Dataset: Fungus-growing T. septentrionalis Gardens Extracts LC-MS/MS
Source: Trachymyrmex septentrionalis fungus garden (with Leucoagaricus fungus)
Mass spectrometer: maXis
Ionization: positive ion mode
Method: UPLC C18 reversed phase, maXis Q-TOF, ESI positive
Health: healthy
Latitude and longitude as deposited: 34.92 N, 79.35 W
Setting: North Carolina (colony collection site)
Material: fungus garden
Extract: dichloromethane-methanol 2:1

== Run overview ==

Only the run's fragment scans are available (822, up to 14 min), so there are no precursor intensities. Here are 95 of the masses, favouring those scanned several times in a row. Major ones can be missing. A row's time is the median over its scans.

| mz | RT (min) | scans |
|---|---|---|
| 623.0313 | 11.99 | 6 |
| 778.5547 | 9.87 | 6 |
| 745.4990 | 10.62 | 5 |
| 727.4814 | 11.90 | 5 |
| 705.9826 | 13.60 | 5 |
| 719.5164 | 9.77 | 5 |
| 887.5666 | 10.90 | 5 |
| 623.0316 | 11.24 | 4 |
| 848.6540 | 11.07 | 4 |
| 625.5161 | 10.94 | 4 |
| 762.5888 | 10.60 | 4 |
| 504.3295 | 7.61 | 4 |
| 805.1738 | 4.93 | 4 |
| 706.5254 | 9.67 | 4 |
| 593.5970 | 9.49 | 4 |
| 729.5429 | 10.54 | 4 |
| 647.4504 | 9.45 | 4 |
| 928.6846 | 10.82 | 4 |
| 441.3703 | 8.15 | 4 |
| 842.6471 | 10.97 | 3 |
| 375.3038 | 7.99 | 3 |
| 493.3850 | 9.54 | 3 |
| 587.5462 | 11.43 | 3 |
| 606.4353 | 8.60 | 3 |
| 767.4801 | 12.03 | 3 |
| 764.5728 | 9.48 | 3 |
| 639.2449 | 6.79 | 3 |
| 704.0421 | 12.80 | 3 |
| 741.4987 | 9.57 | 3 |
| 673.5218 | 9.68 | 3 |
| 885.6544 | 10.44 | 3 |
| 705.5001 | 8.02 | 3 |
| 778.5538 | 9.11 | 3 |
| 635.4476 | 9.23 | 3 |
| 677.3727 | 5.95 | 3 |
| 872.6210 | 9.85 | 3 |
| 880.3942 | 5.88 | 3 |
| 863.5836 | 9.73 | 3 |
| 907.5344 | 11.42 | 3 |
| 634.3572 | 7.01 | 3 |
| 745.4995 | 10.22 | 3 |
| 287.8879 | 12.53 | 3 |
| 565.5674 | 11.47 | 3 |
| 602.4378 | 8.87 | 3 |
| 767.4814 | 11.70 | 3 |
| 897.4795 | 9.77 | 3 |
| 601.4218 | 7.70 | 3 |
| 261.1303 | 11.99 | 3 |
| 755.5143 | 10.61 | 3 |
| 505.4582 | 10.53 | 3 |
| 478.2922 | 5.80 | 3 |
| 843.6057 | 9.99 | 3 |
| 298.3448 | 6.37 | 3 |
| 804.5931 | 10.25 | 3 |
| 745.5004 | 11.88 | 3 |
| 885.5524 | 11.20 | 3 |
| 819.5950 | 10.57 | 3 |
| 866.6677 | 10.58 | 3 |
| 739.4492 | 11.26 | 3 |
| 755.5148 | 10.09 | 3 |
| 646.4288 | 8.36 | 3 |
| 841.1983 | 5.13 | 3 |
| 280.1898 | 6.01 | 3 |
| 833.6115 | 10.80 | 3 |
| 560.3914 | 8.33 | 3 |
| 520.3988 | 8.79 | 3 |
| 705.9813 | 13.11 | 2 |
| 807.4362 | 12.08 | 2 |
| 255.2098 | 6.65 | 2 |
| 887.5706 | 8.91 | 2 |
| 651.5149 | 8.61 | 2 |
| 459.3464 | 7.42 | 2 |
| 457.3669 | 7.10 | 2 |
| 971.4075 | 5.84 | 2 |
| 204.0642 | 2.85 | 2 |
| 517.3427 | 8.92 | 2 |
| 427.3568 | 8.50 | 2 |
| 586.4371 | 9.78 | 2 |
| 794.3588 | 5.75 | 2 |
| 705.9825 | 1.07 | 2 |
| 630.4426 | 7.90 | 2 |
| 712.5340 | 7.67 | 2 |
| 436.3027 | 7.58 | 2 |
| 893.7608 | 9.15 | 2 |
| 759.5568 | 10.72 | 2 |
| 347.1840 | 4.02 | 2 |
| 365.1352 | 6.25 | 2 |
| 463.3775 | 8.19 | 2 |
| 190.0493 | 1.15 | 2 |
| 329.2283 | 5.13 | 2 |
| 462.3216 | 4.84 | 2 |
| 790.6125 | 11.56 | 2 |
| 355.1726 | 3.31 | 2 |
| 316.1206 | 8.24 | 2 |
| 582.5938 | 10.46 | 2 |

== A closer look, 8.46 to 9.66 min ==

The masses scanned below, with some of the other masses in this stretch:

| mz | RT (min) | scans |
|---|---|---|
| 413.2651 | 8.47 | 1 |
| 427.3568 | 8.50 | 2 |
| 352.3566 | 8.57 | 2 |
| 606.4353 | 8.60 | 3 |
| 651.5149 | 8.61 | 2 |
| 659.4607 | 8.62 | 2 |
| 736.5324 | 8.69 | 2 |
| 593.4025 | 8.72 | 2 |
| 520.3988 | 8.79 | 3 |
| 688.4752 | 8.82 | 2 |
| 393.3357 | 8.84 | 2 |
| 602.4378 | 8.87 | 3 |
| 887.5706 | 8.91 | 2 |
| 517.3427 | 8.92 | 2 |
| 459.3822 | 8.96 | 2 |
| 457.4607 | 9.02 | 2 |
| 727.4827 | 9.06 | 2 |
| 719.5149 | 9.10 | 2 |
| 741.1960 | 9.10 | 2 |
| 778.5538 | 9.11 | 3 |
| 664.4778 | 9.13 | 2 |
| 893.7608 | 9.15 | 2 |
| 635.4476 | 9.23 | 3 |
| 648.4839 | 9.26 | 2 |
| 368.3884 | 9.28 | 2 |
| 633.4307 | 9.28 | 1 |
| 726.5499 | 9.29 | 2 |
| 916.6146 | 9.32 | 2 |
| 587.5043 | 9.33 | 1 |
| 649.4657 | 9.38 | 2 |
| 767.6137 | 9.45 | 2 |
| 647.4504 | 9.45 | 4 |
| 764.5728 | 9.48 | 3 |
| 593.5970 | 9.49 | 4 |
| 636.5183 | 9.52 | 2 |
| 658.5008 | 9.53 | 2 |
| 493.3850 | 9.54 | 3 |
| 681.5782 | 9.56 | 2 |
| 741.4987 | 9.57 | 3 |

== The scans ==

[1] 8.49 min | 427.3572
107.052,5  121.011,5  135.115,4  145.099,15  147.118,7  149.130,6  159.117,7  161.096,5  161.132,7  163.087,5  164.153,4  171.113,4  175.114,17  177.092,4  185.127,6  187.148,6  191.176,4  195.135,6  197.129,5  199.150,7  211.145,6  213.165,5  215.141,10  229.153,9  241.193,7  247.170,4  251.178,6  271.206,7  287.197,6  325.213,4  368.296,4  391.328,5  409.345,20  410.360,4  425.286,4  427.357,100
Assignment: Ion formula C29H47O2+; adduct and structure open.

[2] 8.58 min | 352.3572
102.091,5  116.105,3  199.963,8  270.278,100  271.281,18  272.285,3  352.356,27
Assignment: Ion C23H46NO+, likely [M+H]+ of C23H45NO; structure open.
Peak formulas, by exact mass:
- 102.091 = C5H12NO+
- 270.278 = C17H36NO+ (loss of C6H10)
- 352.356 = C23H46NO+ precursor
Candidates for C23H45NO [M+H]+, with the chance of each:
- N-cyclohexylheptadecanamide, CCCCCCCCCCCCCCCCC(=O)NC1CCCCC1, p=0.25
- CCCCCCCCCCCCCCCC(=O)N(C)C1CCCCC1 (in silico), p=0.04
- not listed, p=0.71

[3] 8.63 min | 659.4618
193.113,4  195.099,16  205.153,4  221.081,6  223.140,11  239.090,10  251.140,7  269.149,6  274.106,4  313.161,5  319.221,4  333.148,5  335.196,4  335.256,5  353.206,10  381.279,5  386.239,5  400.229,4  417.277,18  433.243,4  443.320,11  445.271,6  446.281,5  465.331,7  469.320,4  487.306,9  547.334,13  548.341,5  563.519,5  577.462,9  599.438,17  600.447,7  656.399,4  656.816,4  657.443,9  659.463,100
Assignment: Best ion formula, uncertain: C36H64N2NaO7+. This spectrum alone may not be enough to confirm it.
Peak formulas, by exact mass:
- 221.081 = C12H13O4+
- 319.221 = C15H31N2O5+
- 381.279 = C24H38NaO2+
- 400.229 = C18H35NNaO7+
- 417.277 = C24H37N2O4+
- 433.243 = C22H36NNaO6+•
- 445.271 = C23H38N2NaO5+
- 469.320 = C26H45O7+
- 487.306 = C27H44NaO6+
- 547.334 = C28H48N2NaO7+
- 548.341 = C28H49N2NaO7+•
- 577.462 = C34H61N2O5+ (loss of C2H3NaO2)
- 599.438 = C34H60N2NaO5+ (loss of C2H4O2)
- 659.463 = C36H64N2NaO7+ precursor

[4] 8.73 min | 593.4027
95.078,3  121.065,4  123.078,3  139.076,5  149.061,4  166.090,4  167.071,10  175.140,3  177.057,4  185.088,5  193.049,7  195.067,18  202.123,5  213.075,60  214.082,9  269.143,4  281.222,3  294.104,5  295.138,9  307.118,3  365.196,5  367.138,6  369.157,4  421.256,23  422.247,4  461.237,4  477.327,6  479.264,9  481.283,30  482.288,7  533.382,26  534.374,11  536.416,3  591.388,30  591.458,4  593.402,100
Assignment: Tentatively tris(2-ethylhexyl) 2-acetyloxypropane-1,2,3-tricarboxylate, CCCCC(CC)COC(=O)CC(CC(=O)OCC(CC)CCCC)(OC(C)=O)C(=O)OCC(CC)CCCC (C32H58O8, [M+Na]+).
Peak formulas, by exact mass:
- 121.065 = C8H9O+
- 123.078 = C6H12NaO+
- 139.076 = C8H11O2+
- 167.071 = C9H11O3+
- 193.049 = C10H9O4+
- 195.067 = C10H11O4+
- 295.138 = C12H23O8+
- 365.196 = C18H30NaO6+
- 367.138 = C16H24NaO8+
- 421.256 = C22H38NaO6+
- 479.264 = C24H40NaO8+
- 533.382 = C30H54NaO6+ (loss of C2H4O2)
- 593.402 = C32H58NaO8+ precursor
Candidates for C32H58O8 [M+Na]+, with the chance of each:
- tris(2-ethylhexyl) 2-acetyloxypropane-1,2,3-tricarboxylate, CCCCC(CC)COC(=O)CC(CC(=O)OCC(CC)CCCC)(OC(C)=O)C(=O)OCC(CC)CCCC, p=0.54
- CC(=O)OC(CC(=O)OCCCCCC(C)C)(CC(=O)OCCCCCC(C)C)C(=O)OCCCCCC(C)C, p=0.06
- not listed, p=0.40

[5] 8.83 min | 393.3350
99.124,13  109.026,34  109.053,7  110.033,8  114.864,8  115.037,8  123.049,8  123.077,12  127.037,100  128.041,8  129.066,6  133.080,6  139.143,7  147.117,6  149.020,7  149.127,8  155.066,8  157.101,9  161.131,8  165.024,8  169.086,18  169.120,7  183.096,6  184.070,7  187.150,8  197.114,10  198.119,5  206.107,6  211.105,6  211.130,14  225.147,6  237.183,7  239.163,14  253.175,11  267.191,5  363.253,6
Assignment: Low-mass fragments fit 157.101 C12H13+, 147.117 C11H15+.

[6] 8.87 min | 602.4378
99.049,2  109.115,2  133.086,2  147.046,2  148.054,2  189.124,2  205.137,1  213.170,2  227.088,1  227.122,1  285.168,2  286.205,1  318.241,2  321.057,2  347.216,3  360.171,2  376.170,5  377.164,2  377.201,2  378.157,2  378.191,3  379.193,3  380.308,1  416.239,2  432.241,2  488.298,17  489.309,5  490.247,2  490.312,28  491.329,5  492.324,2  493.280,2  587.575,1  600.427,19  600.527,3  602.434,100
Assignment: Best ion formula, uncertain: C34H61NNaO6+.
Peak formulas, by exact mass:
- 376.170 = C18H27NNaO6+
- 378.191 = C18H29NNaO6+
- 416.239 = C22H35NNaO5+
- 488.298 = C26H43NNaO6+
- 489.309 = C26H44NNaO6+•
- 490.312 = C26H45NNaO6+
- 602.434 = C34H61NNaO6+ precursor

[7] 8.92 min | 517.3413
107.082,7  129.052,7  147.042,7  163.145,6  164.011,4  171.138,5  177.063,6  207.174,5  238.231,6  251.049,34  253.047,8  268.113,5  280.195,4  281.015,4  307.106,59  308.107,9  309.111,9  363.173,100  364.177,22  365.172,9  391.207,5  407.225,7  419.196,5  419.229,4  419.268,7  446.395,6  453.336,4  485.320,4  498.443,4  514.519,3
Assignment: Formula candidates: C33H45N2O3+ 0.18.

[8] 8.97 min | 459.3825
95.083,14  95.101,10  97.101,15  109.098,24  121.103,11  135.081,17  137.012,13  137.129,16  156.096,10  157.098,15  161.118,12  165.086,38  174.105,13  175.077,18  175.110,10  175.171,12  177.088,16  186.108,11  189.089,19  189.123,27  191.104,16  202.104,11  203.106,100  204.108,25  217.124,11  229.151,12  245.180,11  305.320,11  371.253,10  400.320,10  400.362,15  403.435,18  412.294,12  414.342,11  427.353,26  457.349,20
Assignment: Ion formula C30H51O3+; adduct and structure open. Much of the strong signal is not assigned to this ion.

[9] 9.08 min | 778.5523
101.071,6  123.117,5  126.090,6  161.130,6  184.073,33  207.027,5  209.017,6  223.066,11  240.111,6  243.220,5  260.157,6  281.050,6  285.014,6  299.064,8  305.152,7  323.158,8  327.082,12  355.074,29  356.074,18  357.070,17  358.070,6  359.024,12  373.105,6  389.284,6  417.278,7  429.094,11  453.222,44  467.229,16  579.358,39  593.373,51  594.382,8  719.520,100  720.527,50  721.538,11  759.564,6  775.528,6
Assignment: Low-mass fragments fit 123.117 C9H15+, 101.071 C4H9N2O+.

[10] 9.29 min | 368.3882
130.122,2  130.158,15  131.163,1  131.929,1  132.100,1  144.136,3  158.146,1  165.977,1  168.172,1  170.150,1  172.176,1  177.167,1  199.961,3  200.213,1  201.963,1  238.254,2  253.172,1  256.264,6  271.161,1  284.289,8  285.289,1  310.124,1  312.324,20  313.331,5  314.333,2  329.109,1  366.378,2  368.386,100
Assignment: Ion C24H50NO+, likely [M+H]+ of C24H49NO; structure open.

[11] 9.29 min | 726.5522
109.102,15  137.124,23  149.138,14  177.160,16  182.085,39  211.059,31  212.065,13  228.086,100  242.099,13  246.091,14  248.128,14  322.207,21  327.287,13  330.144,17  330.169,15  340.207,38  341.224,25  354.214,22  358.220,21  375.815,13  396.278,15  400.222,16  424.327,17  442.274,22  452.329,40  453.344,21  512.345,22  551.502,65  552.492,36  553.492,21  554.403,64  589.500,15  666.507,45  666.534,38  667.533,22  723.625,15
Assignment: Neutral losses: C2H4O2 to 666.534. Low-mass fragments fit 109.102 C8H13+.

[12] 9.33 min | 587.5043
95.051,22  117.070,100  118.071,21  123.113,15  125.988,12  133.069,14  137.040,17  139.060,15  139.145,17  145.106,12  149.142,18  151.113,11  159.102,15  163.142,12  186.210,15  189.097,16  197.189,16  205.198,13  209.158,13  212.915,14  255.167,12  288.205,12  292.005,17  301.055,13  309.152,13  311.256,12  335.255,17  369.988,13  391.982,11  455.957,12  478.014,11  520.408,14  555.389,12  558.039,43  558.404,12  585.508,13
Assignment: Low-mass fragments fit 159.102 C8H15O3+, 151.113 C10H15O+, 117.070 C9H9+.

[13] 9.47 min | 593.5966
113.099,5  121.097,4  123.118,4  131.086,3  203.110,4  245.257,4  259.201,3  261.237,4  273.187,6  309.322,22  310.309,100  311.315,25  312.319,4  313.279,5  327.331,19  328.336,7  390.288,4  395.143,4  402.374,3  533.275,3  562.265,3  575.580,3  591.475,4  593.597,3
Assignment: Formula candidates: C38H77N2O2+ 0.34.

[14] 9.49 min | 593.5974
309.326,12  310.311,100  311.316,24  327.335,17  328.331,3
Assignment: Best ion formula, uncertain: C38H77N2O2+. A better scan would help confirm this.
Peak formulas, by exact mass:
- 309.326 = C20H41N2+
- 310.311 = C20H40NO+
- 327.335 = C20H43N2O+
Candidates for C38H76N2O2 [M+H]+, with the chance of each:
- CCCCCCCCCCCCCCCCCC(=O)NCCNC(=O)CCCCCCCCCCCCCCCCC, p=0.32
- CC(C)CCCCCCCCCCCCCCC(=O)NCCNC(=O)CCCCCCCCCCCCCCC(C)C, p=0.03
- not listed, p=0.65

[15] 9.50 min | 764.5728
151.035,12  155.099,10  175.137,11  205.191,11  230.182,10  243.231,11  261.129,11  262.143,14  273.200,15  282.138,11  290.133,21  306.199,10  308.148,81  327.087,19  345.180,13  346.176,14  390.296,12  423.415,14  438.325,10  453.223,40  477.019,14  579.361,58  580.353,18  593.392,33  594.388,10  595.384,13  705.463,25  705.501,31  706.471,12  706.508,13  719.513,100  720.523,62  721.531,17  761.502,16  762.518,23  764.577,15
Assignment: Neutral losses: C2H7N to 719.513, C3H9N to 705.501.

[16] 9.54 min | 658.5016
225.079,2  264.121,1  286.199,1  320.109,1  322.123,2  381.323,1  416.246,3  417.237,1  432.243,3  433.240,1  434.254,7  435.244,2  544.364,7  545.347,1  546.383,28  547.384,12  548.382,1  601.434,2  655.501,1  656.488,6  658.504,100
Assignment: Formula candidates: C40H68NO6+ 0.34.

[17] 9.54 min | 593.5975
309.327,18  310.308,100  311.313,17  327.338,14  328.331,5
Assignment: Best ion formula, uncertain: C38H77N2O2+. A better scan would help confirm this.

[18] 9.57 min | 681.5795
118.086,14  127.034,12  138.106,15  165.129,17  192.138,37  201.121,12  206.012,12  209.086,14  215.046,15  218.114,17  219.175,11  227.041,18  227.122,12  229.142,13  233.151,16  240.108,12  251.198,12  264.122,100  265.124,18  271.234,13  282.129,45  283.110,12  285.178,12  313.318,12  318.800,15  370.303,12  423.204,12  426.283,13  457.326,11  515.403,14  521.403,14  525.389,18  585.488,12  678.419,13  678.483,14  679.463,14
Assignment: Low-mass fragments fit 118.086 C5H12NO2+.

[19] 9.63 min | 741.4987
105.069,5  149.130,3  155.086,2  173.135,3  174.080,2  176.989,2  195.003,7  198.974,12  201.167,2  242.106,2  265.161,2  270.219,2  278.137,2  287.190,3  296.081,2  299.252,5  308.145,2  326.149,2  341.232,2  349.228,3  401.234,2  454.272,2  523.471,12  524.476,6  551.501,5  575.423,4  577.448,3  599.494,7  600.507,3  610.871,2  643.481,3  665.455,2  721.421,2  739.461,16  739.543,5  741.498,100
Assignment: Low-mass fragments fit 155.086 C12H11+.

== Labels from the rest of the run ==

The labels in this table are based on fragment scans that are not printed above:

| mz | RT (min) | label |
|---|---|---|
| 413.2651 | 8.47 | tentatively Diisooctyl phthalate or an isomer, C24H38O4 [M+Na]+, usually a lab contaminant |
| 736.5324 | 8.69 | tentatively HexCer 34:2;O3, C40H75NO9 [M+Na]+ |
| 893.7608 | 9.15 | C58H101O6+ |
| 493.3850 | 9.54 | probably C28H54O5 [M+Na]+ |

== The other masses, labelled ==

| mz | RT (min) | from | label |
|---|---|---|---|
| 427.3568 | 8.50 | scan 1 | probably C29H47O2+ |
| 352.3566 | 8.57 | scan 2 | probably C23H45NO [M+H]+ |
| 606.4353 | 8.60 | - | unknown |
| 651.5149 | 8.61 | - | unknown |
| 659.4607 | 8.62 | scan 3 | tentatively C36H64N2NaO7+ |
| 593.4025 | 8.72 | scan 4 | tentatively tris(2-ethylhexyl) 2-acetyloxypropane-1,2,3-tricarboxylate, C32H58O8 [M+Na]+, usually a lab contaminant |
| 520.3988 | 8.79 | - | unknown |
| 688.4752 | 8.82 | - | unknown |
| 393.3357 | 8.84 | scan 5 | unknown |
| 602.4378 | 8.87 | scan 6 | tentatively C34H61NNaO6+ |
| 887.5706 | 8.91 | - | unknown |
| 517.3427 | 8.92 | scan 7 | unknown |
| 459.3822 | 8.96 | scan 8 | probably C30H51O3+ (the spectrum may be mixed) |
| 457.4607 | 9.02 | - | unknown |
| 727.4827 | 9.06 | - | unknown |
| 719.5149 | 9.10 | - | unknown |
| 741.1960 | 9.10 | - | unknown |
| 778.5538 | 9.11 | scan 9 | unknown |
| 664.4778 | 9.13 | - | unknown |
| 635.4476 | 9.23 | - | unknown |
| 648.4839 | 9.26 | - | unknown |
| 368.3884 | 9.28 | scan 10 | probably C24H49NO [M+H]+ |
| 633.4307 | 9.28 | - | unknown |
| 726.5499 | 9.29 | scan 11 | unknown |
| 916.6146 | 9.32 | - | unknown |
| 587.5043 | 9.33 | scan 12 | unknown |
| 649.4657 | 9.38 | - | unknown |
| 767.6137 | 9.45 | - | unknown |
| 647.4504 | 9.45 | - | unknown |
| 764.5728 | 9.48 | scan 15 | unknown |
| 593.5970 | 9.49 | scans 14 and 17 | tentatively C38H77N2O2+ |
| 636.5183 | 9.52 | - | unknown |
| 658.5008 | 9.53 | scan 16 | unknown |
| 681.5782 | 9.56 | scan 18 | unknown |
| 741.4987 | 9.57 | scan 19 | unknown |